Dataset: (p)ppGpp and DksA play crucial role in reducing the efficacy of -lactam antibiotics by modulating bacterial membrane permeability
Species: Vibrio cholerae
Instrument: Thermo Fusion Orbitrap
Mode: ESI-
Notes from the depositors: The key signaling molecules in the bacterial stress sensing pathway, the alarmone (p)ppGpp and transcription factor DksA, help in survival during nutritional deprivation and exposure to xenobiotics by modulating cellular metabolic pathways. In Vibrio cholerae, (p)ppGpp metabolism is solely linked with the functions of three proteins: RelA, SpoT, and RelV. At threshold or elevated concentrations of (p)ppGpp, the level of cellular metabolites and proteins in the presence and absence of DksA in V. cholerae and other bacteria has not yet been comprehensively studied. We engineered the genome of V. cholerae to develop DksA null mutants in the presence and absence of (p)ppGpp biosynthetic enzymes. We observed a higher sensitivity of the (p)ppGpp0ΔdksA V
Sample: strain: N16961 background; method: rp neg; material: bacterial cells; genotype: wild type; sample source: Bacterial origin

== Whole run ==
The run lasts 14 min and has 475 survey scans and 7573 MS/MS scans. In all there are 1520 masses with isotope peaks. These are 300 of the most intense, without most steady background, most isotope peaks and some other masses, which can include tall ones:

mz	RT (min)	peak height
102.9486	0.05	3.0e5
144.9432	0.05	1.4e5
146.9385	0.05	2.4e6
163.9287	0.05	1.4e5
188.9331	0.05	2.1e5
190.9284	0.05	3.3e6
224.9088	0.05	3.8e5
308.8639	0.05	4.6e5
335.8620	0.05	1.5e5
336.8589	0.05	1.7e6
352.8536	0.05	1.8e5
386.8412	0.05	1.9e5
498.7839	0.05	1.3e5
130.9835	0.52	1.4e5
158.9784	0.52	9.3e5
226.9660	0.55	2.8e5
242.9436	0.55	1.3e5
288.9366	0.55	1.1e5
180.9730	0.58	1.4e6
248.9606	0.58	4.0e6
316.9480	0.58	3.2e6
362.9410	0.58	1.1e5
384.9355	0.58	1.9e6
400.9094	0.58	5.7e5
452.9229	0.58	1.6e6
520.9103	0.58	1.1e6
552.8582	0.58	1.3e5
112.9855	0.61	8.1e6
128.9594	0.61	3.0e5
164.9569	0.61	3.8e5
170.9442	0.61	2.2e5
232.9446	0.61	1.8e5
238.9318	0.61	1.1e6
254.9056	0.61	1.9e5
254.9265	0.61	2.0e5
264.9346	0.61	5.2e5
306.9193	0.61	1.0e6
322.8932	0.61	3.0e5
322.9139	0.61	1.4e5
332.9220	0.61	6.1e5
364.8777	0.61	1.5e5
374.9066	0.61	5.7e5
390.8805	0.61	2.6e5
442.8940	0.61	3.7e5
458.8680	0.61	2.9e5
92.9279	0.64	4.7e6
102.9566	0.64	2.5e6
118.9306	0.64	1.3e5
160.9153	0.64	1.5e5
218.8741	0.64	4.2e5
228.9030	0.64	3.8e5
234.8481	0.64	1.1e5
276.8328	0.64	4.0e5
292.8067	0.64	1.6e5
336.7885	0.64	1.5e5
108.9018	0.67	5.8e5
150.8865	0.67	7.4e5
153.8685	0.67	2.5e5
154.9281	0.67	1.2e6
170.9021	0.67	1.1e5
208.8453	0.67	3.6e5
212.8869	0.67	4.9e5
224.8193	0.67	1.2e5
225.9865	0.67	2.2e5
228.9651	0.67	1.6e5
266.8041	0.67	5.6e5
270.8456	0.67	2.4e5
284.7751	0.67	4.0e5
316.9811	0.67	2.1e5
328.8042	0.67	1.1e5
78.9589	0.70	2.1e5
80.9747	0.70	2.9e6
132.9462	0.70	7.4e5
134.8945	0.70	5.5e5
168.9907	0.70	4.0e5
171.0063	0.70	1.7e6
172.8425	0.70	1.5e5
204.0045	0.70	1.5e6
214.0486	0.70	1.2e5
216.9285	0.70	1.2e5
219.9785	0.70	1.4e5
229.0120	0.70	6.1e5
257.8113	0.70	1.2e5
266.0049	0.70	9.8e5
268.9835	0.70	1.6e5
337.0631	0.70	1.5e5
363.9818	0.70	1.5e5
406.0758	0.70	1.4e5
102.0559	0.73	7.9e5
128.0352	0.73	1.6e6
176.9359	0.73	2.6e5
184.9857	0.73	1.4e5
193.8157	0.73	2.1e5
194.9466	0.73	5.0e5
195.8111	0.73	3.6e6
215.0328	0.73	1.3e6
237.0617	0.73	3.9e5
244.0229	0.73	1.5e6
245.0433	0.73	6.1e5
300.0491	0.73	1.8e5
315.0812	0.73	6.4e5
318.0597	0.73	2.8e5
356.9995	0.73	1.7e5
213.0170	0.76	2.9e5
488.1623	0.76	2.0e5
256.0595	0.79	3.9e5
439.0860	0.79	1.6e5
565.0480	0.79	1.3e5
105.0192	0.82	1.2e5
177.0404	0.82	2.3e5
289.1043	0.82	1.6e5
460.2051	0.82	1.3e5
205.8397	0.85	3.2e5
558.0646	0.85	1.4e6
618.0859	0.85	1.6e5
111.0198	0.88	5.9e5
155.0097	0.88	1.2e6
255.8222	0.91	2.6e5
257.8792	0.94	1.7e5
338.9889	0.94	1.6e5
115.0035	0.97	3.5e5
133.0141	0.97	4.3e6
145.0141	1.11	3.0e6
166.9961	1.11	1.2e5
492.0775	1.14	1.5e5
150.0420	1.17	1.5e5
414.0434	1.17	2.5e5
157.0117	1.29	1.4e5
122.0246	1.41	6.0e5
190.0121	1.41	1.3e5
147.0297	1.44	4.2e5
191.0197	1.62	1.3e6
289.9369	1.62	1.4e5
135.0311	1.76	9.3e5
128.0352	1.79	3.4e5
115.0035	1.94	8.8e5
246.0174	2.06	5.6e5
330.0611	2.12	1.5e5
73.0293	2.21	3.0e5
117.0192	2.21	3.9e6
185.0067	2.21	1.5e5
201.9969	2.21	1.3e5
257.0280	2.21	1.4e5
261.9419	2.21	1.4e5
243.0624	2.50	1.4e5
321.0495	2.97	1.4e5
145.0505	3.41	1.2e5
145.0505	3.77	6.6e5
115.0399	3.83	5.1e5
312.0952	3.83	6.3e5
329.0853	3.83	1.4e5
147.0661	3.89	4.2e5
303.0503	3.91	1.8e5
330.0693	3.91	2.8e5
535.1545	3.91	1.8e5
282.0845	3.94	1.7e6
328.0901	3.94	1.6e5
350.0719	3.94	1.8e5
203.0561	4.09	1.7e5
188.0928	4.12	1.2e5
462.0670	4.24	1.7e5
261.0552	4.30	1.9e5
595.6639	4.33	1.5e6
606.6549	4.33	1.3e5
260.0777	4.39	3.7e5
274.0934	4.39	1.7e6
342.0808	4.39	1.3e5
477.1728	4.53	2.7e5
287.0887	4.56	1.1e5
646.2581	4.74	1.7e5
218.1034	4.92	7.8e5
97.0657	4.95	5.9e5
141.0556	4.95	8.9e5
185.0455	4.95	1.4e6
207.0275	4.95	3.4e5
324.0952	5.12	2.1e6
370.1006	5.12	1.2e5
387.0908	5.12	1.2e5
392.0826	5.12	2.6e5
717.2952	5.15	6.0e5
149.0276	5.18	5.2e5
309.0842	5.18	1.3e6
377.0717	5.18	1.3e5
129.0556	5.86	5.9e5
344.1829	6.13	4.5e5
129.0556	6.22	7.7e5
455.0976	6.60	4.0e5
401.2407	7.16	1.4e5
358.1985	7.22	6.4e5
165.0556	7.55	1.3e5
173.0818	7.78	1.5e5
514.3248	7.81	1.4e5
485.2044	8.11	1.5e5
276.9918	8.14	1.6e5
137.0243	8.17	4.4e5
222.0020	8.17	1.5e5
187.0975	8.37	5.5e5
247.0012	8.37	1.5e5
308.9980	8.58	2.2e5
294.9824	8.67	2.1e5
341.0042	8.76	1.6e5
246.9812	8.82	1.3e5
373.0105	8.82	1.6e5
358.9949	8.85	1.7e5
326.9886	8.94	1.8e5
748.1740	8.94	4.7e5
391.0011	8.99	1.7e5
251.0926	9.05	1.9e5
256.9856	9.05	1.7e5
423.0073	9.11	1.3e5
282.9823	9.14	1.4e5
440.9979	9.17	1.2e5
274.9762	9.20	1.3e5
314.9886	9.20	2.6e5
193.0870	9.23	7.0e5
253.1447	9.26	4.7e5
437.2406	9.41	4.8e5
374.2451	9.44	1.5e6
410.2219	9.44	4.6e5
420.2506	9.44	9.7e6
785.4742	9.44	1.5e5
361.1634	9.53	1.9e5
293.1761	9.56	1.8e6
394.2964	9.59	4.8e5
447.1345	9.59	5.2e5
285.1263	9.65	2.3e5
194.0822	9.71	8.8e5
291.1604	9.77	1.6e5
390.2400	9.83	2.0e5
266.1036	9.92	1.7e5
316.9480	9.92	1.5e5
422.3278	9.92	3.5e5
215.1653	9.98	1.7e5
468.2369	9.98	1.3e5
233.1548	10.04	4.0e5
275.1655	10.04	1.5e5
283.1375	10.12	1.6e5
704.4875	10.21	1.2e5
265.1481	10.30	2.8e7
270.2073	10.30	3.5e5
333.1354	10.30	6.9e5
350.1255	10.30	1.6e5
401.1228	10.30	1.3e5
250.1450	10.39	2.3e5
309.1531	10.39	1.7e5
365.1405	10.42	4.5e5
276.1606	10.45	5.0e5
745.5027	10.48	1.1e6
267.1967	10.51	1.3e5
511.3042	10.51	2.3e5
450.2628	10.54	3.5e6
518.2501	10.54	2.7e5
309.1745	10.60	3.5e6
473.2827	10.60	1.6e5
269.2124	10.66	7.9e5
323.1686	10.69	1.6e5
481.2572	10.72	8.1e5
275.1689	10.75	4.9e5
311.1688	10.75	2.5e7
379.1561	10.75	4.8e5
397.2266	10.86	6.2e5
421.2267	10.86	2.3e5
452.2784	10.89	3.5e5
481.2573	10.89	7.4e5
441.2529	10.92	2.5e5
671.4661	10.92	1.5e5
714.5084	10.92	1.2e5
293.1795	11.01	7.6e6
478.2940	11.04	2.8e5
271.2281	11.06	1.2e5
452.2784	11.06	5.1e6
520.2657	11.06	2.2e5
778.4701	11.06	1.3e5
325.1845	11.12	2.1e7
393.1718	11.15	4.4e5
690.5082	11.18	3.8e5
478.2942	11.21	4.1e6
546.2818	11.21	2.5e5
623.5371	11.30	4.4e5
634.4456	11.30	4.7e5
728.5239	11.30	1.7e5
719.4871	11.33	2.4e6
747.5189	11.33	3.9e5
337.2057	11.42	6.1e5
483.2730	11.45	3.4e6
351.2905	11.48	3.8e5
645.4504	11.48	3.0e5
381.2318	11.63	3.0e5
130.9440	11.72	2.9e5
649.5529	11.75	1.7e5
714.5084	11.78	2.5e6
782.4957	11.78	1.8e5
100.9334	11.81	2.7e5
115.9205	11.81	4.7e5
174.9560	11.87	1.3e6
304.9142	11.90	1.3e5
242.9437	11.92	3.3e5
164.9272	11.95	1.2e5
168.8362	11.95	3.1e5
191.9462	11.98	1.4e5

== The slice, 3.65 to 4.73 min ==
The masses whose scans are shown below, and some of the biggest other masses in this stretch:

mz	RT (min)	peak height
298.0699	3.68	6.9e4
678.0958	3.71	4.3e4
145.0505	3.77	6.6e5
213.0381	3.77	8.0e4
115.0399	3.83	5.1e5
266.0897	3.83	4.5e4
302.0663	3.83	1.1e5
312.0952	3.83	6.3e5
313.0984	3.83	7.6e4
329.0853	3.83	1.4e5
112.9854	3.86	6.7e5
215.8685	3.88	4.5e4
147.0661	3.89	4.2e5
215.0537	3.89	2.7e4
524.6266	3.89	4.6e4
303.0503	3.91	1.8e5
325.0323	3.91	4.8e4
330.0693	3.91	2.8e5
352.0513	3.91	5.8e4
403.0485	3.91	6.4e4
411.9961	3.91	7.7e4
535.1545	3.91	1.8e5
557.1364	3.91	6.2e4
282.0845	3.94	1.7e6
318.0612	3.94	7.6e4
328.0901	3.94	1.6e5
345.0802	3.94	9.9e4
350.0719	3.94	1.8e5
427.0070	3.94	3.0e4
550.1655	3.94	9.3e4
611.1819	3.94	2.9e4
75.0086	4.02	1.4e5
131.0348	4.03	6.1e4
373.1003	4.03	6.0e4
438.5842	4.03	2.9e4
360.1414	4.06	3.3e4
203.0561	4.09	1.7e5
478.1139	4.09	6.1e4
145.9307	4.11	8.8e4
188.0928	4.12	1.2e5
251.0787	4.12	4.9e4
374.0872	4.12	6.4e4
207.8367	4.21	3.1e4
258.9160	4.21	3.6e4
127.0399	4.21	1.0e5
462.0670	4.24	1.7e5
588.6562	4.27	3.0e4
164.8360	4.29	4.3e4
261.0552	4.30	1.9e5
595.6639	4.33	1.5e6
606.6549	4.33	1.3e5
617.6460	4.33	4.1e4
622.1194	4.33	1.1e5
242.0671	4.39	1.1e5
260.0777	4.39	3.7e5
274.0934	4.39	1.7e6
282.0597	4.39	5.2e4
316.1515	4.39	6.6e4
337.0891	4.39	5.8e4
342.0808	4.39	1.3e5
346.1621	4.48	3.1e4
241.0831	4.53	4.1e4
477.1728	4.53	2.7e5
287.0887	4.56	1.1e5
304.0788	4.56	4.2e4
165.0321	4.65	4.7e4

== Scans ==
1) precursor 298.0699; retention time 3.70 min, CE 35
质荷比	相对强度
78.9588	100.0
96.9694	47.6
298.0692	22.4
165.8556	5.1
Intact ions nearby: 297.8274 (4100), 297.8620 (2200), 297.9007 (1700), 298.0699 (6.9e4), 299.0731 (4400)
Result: Likely formula C9H18NO8P ([M-H]-, ion C9H17NO8P-). Confidence 0.92.
Ranked candidates for C9H18NO8P [M-H]-:
  41% Phosphopantothenic acid, CC(C)(COP(=O)(O)O)C(O)C(=O)NCCC(=O)O
  59% other
Peak formulas, by exact mass:
  78.9588 O3P-
  96.9694 H2O4P-
  298.0692 precursor

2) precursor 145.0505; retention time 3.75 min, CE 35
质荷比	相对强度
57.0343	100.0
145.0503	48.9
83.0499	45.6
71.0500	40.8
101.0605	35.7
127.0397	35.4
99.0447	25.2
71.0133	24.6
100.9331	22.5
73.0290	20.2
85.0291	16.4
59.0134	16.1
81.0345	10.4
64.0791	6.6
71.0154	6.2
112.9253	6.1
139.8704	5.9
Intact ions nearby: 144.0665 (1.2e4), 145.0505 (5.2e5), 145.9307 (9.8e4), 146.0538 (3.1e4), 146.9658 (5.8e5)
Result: Ion formula C6H9O4-; adduct and structure open. Confidence 1.00.
Peak formulas, by exact mass:
  57.0343 C3H5O-
  59.0134 C2H3O2-
  71.0133 C3H3O2-
  71.0500 C4H7O-
  73.0290 C3H5O2-
  81.0345 C5H5O-
  83.0499 C5H7O-
  85.0291 C4H5O2-
  99.0447 C5H7O2-
  101.0605 C5H9O2-
  127.0397 C6H7O3-
  145.0503 precursor

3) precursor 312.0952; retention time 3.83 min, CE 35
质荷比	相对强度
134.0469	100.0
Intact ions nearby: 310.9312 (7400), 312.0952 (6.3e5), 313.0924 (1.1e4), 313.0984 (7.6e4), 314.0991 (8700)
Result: Likely Adenosine, Nc1ncnc2c1ncn2C1OC(CO)C(O)C1O (C10H13N5O4, [M+HCOO]-). Confidence 0.82. Likely class: Purine nucleosides.
Ranked candidates for C10H13N5O4 [M+HCOO]-:
  82% Adenosine, Nc1ncnc2c1ncn2C1OC(CO)C(O)C1O
  18% other
Peak formulas, by exact mass:
  134.0469 C5H4N5- deprotonated adenine

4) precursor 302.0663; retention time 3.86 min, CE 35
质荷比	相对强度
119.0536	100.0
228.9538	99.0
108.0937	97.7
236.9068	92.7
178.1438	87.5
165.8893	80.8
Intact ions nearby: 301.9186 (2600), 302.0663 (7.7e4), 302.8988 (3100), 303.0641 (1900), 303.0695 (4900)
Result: Comes out with scan 3, and the two masses fit one molecule, C10H13N5O4, as [M+HCOO]- there and [M+Cl]- here. So this ion is probably C10H13ClN5O4-.

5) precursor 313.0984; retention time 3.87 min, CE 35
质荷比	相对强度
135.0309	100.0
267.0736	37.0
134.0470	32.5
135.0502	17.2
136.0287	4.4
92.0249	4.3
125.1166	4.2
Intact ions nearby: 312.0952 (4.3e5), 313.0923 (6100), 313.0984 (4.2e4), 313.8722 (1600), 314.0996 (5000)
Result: Likely formula C11H15N5O6 ([M-H]-, ion C11H14N5O6-). The selected precursor is its M+1 isotope peak. Confidence 0.89.

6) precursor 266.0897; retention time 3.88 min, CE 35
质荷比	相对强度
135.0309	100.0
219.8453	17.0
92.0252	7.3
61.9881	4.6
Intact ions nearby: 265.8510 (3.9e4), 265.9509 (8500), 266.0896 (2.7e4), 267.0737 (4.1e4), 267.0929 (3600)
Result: Appears at about the same time as scan 3, and the two masses fit one molecule, C10H13N5O4, as [M+HCOO]- there and [M-H]- here. So this ion is probably C10H12N5O4-.
Peak formulas, by exact mass:
  92.0252 C4H2N3-
  135.0309 C5H3N4O-

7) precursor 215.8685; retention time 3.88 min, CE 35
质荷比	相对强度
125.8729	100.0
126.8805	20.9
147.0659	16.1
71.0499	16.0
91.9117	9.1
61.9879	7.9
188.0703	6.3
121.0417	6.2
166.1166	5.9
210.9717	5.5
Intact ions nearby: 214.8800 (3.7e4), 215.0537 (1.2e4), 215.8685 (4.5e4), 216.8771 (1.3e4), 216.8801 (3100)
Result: Reads as inorganic or metal-containing ion. Confidence 0.80.

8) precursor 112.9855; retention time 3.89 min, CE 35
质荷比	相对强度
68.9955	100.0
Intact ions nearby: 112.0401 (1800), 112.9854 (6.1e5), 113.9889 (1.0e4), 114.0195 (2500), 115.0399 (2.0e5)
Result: Likely Trifluoroacetic acid, O=C(O)C(F)(F)F (C2HF3O2, [M-H]-). This scan alone may not settle the call. Confidence 0.76.
Ranked candidates for C2HF3O2 [M-H]-:
  76% Trifluoroacetic acid, O=C(O)C(F)(F)F
  24% other
Peak formulas, by exact mass:
  68.9955 CF3-

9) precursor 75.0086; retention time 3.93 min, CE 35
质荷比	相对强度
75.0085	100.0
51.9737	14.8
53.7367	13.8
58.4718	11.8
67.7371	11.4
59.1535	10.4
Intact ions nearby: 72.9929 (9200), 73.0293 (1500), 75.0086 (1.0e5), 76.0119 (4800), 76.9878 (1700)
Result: Ion formula C2H3O3-; adduct and structure open. This scan alone may not settle the call.

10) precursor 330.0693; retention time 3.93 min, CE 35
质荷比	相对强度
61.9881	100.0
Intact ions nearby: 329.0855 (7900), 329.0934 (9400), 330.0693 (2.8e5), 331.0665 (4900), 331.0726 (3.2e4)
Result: The ion is best explained as C10H12N5O8-.

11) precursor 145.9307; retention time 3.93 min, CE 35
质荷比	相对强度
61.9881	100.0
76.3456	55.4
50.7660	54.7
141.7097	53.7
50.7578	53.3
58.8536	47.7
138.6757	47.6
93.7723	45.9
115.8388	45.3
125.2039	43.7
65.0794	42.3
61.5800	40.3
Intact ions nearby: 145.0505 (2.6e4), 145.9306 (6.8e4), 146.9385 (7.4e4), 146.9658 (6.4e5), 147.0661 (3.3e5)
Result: Reads as inorganic or metal-containing ion. This scan alone may not settle the call. Confidence 0.78.

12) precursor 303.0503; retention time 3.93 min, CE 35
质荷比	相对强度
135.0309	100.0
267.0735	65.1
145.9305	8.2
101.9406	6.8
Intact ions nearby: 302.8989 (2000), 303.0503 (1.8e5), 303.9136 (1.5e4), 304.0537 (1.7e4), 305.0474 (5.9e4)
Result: Likely Inosine, O=c1nc[nH]c2c1ncn2C1OC(CO)C(O)C1O (C10H12N4O5, [M+Cl]-). Confidence 0.78.
Ranked candidates for C10H12N4O5 [M+Cl]-:
  78% Inosine, O=c1nc[nH]c2c1ncn2C1OC(CO)C(O)C1O
  22% other
Peak formulas, by exact mass:
  135.0309 C5H3N4O- from *n1cnc2c(=O)nc[nH]c21
  267.0735 C10H11N4O5-

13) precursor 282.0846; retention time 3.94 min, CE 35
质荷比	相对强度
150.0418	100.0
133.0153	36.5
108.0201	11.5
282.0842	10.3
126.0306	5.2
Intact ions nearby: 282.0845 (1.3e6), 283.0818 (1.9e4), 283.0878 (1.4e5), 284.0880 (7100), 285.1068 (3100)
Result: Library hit: Guanosine; C10H13N5O5; [M-H]-; Nc1nc(=O)c2ncn(C3OC(CO)C(O)C3O)c2[nH]1.
Peak formulas, by exact mass:
  108.0201 C4H2N3O-
  126.0306 C4H4N3O2-
  150.0418 C5H4N5O- from *n1cnc2c(=O)nc(N)[nH]c21
  282.0842 precursor

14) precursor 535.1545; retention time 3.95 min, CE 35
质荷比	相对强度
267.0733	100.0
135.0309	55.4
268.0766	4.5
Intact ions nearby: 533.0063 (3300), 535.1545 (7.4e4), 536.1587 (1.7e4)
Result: Elutes with scan 12, and together they fit one molecule, C10H12N4O5, as [M+Cl]- there and [2M-H]- here. The ion is then C20H23N8O10-.
Peak formulas, by exact mass:
  135.0309 C5H3N4O-
  267.0733 C10H11N4O5-

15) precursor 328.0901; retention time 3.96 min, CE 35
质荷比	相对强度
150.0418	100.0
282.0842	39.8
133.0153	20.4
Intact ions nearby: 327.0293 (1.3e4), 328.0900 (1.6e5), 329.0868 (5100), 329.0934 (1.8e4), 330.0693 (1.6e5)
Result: Comes out with scan 13, and the two masses fit one molecule, C10H13N5O5, as [M-H]- there and [M+HCOO]- here. So this ion is probably C11H14N5O7-.
Peak formulas, by exact mass:
  150.0418 C5H4N5O-
  282.0842 C10H12N5O5-

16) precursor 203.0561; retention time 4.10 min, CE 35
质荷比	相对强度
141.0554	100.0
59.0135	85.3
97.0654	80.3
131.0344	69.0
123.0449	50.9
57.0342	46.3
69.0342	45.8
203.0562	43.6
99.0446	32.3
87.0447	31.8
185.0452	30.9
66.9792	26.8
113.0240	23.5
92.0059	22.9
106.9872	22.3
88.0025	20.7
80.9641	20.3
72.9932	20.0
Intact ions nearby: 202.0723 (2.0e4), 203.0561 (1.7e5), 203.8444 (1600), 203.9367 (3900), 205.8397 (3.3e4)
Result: Likely formula C8H12O6 ([M-H]-, ion C8H11O6-). Confidence 0.97.
Ranked candidates for C8H12O6 [M-H]-:
  11% pentane-1,3,5-tricarboxylic acid, O=C(O)CCC(CCC(=O)O)C(=O)O
  89% other
Peak formulas, by exact mass:
  57.0342 C3H5O-
  59.0135 C2H3O2-
  69.0342 C4H5O-
  72.9932 C2HO3-
  87.0447 C4H7O2-
  97.0654 C6H9O-
  99.0446 C5H7O2-
  113.0240 C5H5O3-
  123.0449 C7H7O2-
  131.0344 C5H7O4-
  141.0554 C7H9O3-
  185.0452 C8H9O5-
  203.0562 precursor

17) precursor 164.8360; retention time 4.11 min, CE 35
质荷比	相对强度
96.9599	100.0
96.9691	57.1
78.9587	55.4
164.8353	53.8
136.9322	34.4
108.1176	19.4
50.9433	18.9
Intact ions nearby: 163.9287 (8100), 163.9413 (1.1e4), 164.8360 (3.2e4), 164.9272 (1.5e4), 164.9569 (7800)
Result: Reads as inorganic or metal-containing ion. Confidence 0.80.

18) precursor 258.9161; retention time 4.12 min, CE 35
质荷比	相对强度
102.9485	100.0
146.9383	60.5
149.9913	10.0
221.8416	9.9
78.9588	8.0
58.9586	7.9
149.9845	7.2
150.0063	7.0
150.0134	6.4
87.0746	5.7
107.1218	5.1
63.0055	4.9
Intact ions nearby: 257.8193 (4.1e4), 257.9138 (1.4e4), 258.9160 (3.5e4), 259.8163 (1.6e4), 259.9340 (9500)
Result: Reads as inorganic or metal-containing ion. Confidence 0.80.

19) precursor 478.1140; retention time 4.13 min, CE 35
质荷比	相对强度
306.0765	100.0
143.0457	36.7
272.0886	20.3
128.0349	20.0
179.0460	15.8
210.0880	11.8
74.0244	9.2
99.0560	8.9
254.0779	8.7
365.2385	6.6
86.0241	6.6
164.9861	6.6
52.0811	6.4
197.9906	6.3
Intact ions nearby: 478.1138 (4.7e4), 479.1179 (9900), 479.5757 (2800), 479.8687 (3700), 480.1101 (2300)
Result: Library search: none. Candidate ion formulas, none certain: C17H24N3O11S- 0.29.

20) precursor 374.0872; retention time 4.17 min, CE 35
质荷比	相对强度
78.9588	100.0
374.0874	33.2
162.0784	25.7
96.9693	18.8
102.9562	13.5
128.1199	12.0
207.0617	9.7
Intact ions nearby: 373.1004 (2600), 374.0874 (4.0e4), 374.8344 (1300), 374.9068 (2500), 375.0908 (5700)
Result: Likely formula C12H18N5O7P ([M-H]-, ion C12H17N5O7P-). Confidence 0.98. Likely class: Purine nucleotides.
Ranked candidates for C12H18N5O7P [M-H]-:
  14% CCNc1ncnc2c1ncn2C1OC(COP(=O)(O)O)C(O)C1O (in silico)
  8% CN(C)c1ncnc2c1ncn2C1OC(CO)C(OP(=O)(O)O)C1O
  7% N(6),N(6)-dimethyl-AMP, CN(C)c1ncnc2c1ncn2C1OC(COP(=O)(O)O)C(O)C1O
  71% other
Peak formulas, by exact mass:
  78.9588 O3P-
  96.9693 H2O4P-
  128.1199 C6H14N3-
  162.0784 C7H8N5-
  374.0874 precursor

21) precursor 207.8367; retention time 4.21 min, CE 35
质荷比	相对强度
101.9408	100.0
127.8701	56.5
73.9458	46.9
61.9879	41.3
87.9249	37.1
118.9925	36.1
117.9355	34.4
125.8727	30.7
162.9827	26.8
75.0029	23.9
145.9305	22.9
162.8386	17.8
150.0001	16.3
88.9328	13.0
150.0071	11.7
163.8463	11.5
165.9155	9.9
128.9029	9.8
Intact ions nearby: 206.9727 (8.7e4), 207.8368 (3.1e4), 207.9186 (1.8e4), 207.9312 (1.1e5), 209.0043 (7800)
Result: Reads as inorganic or metal-containing ion. Confidence 0.80. The spectrum may be mixed.

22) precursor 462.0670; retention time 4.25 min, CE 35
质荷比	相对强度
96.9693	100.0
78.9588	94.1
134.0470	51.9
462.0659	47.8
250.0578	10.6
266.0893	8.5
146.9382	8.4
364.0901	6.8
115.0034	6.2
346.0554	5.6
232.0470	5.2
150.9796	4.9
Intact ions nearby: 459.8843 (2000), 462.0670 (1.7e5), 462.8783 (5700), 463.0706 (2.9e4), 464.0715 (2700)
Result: Best structure, with high confidence: N(6)-(1,2-dicarboxyethyl)-AMP, O=C(O)CC(Nc1ncnc2c1ncn2C1OC(COP(=O)(O)O)C(O)C1O)C(=O)O (C14H18N5O11P, [M-H]-). Confidence 0.92.
Ranked candidates for C14H18N5O11P [M-H]-:
  92% N(6)-(1,2-dicarboxyethyl)-AMP, O=C(O)CC(Nc1ncnc2c1ncn2C1OC(COP(=O)(O)O)C(O)C1O)C(=O)O
  8% other
Peak formulas, by exact mass:
  78.9588 O3P- metaphosphate
  96.9693 H2O4P- dihydrogen phosphate
  115.0034 C4H3O4- from *C(CC(=O)O)C(=O)O
  134.0470 C5H4N5- deprotonated adenine
  150.9796 C3H4O5P-
  232.0470 C9H6N5O3-
  250.0578 C9H8N5O4- from *n1cnc2c(NC(CC(=O)O)C(=O)O)ncnc21
  266.0893 C10H12N5O4-
  346.0554 C10H13N5O7P- from *Nc1ncnc2c1ncn2C1OC(COP(=O)(O)O)C(O)C1O
  364.0901 C14H14N5O7- from *CC1OC(n2cnc3c(NC(CC(=O)O)C(=O)O)ncnc32)C(O)C1O
  462.0659 precursor

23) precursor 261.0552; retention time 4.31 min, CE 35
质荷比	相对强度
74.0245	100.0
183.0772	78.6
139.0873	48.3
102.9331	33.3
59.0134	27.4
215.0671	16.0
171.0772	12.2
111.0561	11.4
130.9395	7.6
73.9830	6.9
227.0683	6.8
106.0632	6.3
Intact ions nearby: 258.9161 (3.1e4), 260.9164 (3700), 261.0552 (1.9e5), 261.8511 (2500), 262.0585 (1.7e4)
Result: Likely formula C9H14N2O5S ([M-H]-, ion C9H13N2O5S-). Confidence 0.99. Likely class: Carboxylic acids and derivatives.
Ranked candidates for C9H14N2O5S [M-H]-:
  14% O=C(O)CNC(=O)C1CCSCC(C(=O)O)N1 (in silico)
  3% 2-(1,3-thiazolidine-4-carbonylamino)pentanedioic acid, O=C(O)CCC(NC(=O)C1CSCN1)C(=O)O
  83% other
Peak formulas, by exact mass:
  59.0134 C2H3O2-
  74.0245 C2H4NO2-
  111.0561 C5H7N2O-
  139.0873 C7H11N2O-
  171.0772 C7H11N2O3-
  183.0772 C8H11N2O3-
  215.0671 C8H11N2O5-

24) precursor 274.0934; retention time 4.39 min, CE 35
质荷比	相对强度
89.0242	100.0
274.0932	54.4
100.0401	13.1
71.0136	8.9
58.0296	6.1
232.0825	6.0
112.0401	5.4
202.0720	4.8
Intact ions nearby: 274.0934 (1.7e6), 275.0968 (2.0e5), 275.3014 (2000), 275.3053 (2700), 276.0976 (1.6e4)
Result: Ion formula C11H16NO7-; adduct and structure open. Confidence 1.00.
Peak formulas, by exact mass:
  58.0296 C2H4NO-
  71.0136 C3H3O2-
  89.0242 C3H5O3-
  100.0401 C4H6NO2-
  112.0401 C5H6NO2-
  202.0720 C8H12NO5-
  232.0825 C9H14NO6-
  274.0932 precursor

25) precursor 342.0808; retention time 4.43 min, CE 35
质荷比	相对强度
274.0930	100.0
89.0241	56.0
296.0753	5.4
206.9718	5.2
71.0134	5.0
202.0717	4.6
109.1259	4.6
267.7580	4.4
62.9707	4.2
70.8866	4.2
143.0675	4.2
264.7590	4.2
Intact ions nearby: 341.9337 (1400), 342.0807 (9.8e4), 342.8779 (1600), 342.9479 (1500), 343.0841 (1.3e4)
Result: Ion formula C12H17NNaO9-; adduct and structure open. This ion alone may not settle the call. Confidence 0.98.
Peak formulas, by exact mass:
  71.0134 C3H3O2-
  89.0241 C3H5O3-
  202.0717 C8H12NO5-
  274.0930 C11H16NO7-
  296.0753 C11H15NNaO7-

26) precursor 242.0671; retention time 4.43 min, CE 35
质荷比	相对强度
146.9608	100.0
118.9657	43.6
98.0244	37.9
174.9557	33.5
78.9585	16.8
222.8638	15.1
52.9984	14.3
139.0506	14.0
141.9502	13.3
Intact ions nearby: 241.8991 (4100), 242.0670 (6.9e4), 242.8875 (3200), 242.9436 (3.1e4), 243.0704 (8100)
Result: Ion formula C10H12NO6-; adduct and structure open. This ion alone may not settle the call. Some main peaks are unassigned, so the spectrum may be mixed.

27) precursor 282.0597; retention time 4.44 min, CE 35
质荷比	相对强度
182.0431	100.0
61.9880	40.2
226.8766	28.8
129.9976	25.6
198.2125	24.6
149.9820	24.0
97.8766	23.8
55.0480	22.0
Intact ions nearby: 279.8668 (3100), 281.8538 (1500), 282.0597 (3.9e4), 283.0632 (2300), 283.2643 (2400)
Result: Ion formula C10H13NNaO7-; adduct and structure open. This ion alone may not settle the call.

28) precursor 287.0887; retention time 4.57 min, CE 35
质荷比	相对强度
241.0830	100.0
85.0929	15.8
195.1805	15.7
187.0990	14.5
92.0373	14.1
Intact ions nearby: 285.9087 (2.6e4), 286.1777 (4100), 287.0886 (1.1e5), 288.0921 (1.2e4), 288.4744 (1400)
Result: Ion formula C11H15N2O7-; adduct and structure open. Confidence 0.94.
Peak formulas, by exact mass:
  92.0373 C5H4N2-•
  241.0830 C10H13N2O5-

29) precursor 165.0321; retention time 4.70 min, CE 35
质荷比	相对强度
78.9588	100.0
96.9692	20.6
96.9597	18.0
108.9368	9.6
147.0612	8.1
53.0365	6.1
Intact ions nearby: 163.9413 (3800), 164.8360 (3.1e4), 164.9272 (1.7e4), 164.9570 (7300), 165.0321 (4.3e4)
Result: Likely formula C5H11O4P ([M-H]-, ion C5H10O4P-). Confidence 0.97. Likely class: Organic phosphoric acids and derivatives.
Ranked candidates for C5H11O4P [M-H]-:
  13% dimethylallyl phosphate, CC(C)=CCOP(=O)(O)O
  87% other
Peak formulas, by exact mass:
  78.9588 O3P-
  96.9692 H2O4P-

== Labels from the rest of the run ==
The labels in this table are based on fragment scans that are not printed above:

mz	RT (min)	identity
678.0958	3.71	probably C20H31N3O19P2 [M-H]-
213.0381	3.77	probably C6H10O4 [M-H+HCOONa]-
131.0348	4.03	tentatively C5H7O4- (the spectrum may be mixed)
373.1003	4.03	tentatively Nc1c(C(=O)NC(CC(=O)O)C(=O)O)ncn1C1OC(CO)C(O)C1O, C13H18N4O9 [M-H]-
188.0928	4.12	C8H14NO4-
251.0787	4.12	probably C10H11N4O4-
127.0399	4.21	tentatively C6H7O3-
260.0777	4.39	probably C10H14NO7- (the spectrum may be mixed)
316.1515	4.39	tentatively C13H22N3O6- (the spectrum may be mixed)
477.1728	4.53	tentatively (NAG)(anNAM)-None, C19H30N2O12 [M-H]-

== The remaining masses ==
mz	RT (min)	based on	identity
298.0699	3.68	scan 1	probably C9H18NO8P [M-H]-
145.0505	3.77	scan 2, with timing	probably [M-H]- of the molecule that gives 213.0381 (C6H10O4)
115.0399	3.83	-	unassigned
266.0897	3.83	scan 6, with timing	probably [M-H]- of the molecule that gives 312.0952 (likely Adenosine)
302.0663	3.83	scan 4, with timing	probably [M+Cl]- of the molecule that gives 312.0952 (likely Adenosine)
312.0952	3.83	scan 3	likely Adenosine, C10H13N5O4 [M+HCOO]-
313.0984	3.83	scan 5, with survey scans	probably an isotope peak of 312.0952
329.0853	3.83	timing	probably [M+NO3]- of the molecule that gives 312.0952 (likely Adenosine)
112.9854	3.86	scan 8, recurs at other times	likely Trifluoroacetic acid, C2HF3O2 [M-H]-, usually a lab contaminant (perhaps background, or a peak's tail)
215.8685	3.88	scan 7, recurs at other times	probably an inorganic or metal-containing ion (perhaps background, or a peak's tail)
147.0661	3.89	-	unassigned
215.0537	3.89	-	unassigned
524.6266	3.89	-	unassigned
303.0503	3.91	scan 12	likely Inosine, C10H12N4O5 [M+Cl]-
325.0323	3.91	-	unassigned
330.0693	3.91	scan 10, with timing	probably [M+NO3]- of the molecule that gives 303.0503 (likely Inosine)
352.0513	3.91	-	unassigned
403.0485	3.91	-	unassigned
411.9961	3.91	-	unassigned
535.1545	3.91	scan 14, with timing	probably [2M-H]- of the molecule that gives 303.0503 (likely Inosine)
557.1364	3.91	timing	probably [2M+Na-2H]- of the molecule that gives 303.0503 (likely Inosine)
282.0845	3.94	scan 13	putatively Guanosine, C10H13N5O5 [M-H]-
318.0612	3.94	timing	probably [M+Cl]- of the molecule that gives 282.0845 (putatively Guanosine)
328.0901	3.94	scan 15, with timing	probably [M+HCOO]- of the molecule that gives 282.0845 (putatively Guanosine)
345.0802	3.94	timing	probably [M+NO3]- of the molecule that gives 282.0845 (putatively Guanosine)
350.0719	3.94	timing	probably [M-H+HCOONa]- of the molecule that gives 282.0845 (putatively Guanosine)
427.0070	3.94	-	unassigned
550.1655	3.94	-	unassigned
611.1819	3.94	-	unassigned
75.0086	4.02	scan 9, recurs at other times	probably C2H3O3- (perhaps background, or a peak's tail)
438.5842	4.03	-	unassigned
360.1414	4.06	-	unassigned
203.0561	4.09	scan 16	probably C8H12O6 [M-H]-
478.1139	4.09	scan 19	unassigned
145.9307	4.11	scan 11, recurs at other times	probably an inorganic or metal-containing ion (perhaps background, or a peak's tail)
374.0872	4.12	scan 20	probably C12H18N5O7P [M-H]-
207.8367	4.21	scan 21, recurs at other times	probably an inorganic or metal-containing ion (perhaps background, or a peak's tail)
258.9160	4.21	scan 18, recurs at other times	probably an inorganic or metal-containing ion (perhaps background, or a peak's tail)
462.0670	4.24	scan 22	N(6)-(1,2-dicarboxyethyl)-AMP, C14H18N5O11P [M-H]-
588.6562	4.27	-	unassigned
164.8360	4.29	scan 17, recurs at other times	probably an inorganic or metal-containing ion (perhaps background, or a peak's tail)
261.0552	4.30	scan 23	probably C9H14N2O5S [M-H]-
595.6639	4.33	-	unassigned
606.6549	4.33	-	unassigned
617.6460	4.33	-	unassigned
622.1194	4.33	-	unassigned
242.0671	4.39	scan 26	probably C10H12NO6- (the spectrum may be mixed)
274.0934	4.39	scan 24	C11H16NO7-
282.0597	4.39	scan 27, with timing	probably [M+Na-2H]- of the molecule that gives 260.0777 (C10H15NO7)
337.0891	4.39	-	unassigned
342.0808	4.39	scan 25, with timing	probably [M-H+CH3COONa]- of the molecule that gives 260.0777 (C10H15NO7)
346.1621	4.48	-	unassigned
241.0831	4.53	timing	probably [M-H]- of the molecule that gives 287.0887 (C10H14N2O5)
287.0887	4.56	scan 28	C11H15N2O7-, which with 241.0831 and 304.0788 fits [M+HCOO]- of C10H14N2O5
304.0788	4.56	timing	probably [M+NO3]- of the molecule that gives 287.0887 (C10H14N2O5)
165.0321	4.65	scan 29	probably C5H11O4P [M-H]-

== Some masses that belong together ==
- At 3.77 min, 2 masses probably come from one molecule, C6H10O4: 213.0381 [M-H+HCOONa]- and 145.0505 [M-H]-.
- At 3.83 min, 4 masses probably come from one molecule, likely Adenosine (C10H13N5O4): 312.0952 [M+HCOO]-, 266.0897 [M-H]-, 302.0663 [M+Cl]- and 329.0853 [M+NO3]-.
- At 3.91 min, 4 masses probably come from one molecule, likely Inosine (C10H12N4O5): 303.0503 [M+Cl]-, 330.0693 [M+NO3]-, 535.1545 [2M-H]- and 557.1364 [2M+Na-2H]-.
- At 3.94 min, 5 masses probably come from one molecule, putatively Guanosine (C10H13N5O5): 282.0845 [M-H]-, 328.0901 [M+HCOO]-, 318.0612 [M+Cl]-, 345.0802 [M+NO3]- and 350.0719 [M-H+HCOONa]-.
- At 4.39 min, 3 masses probably come from one molecule, C10H15NO7: 260.0777 [M-H]-, 282.0597 [M+Na-2H]- and 342.0808 [M-H+CH3COONa]-.
- At 4.56 min, 3 masses probably come from one molecule, C10H14N2O5: 287.0887 [M+HCOO]-, 241.0831 [M-H]- and 304.0788 [M+NO3]-.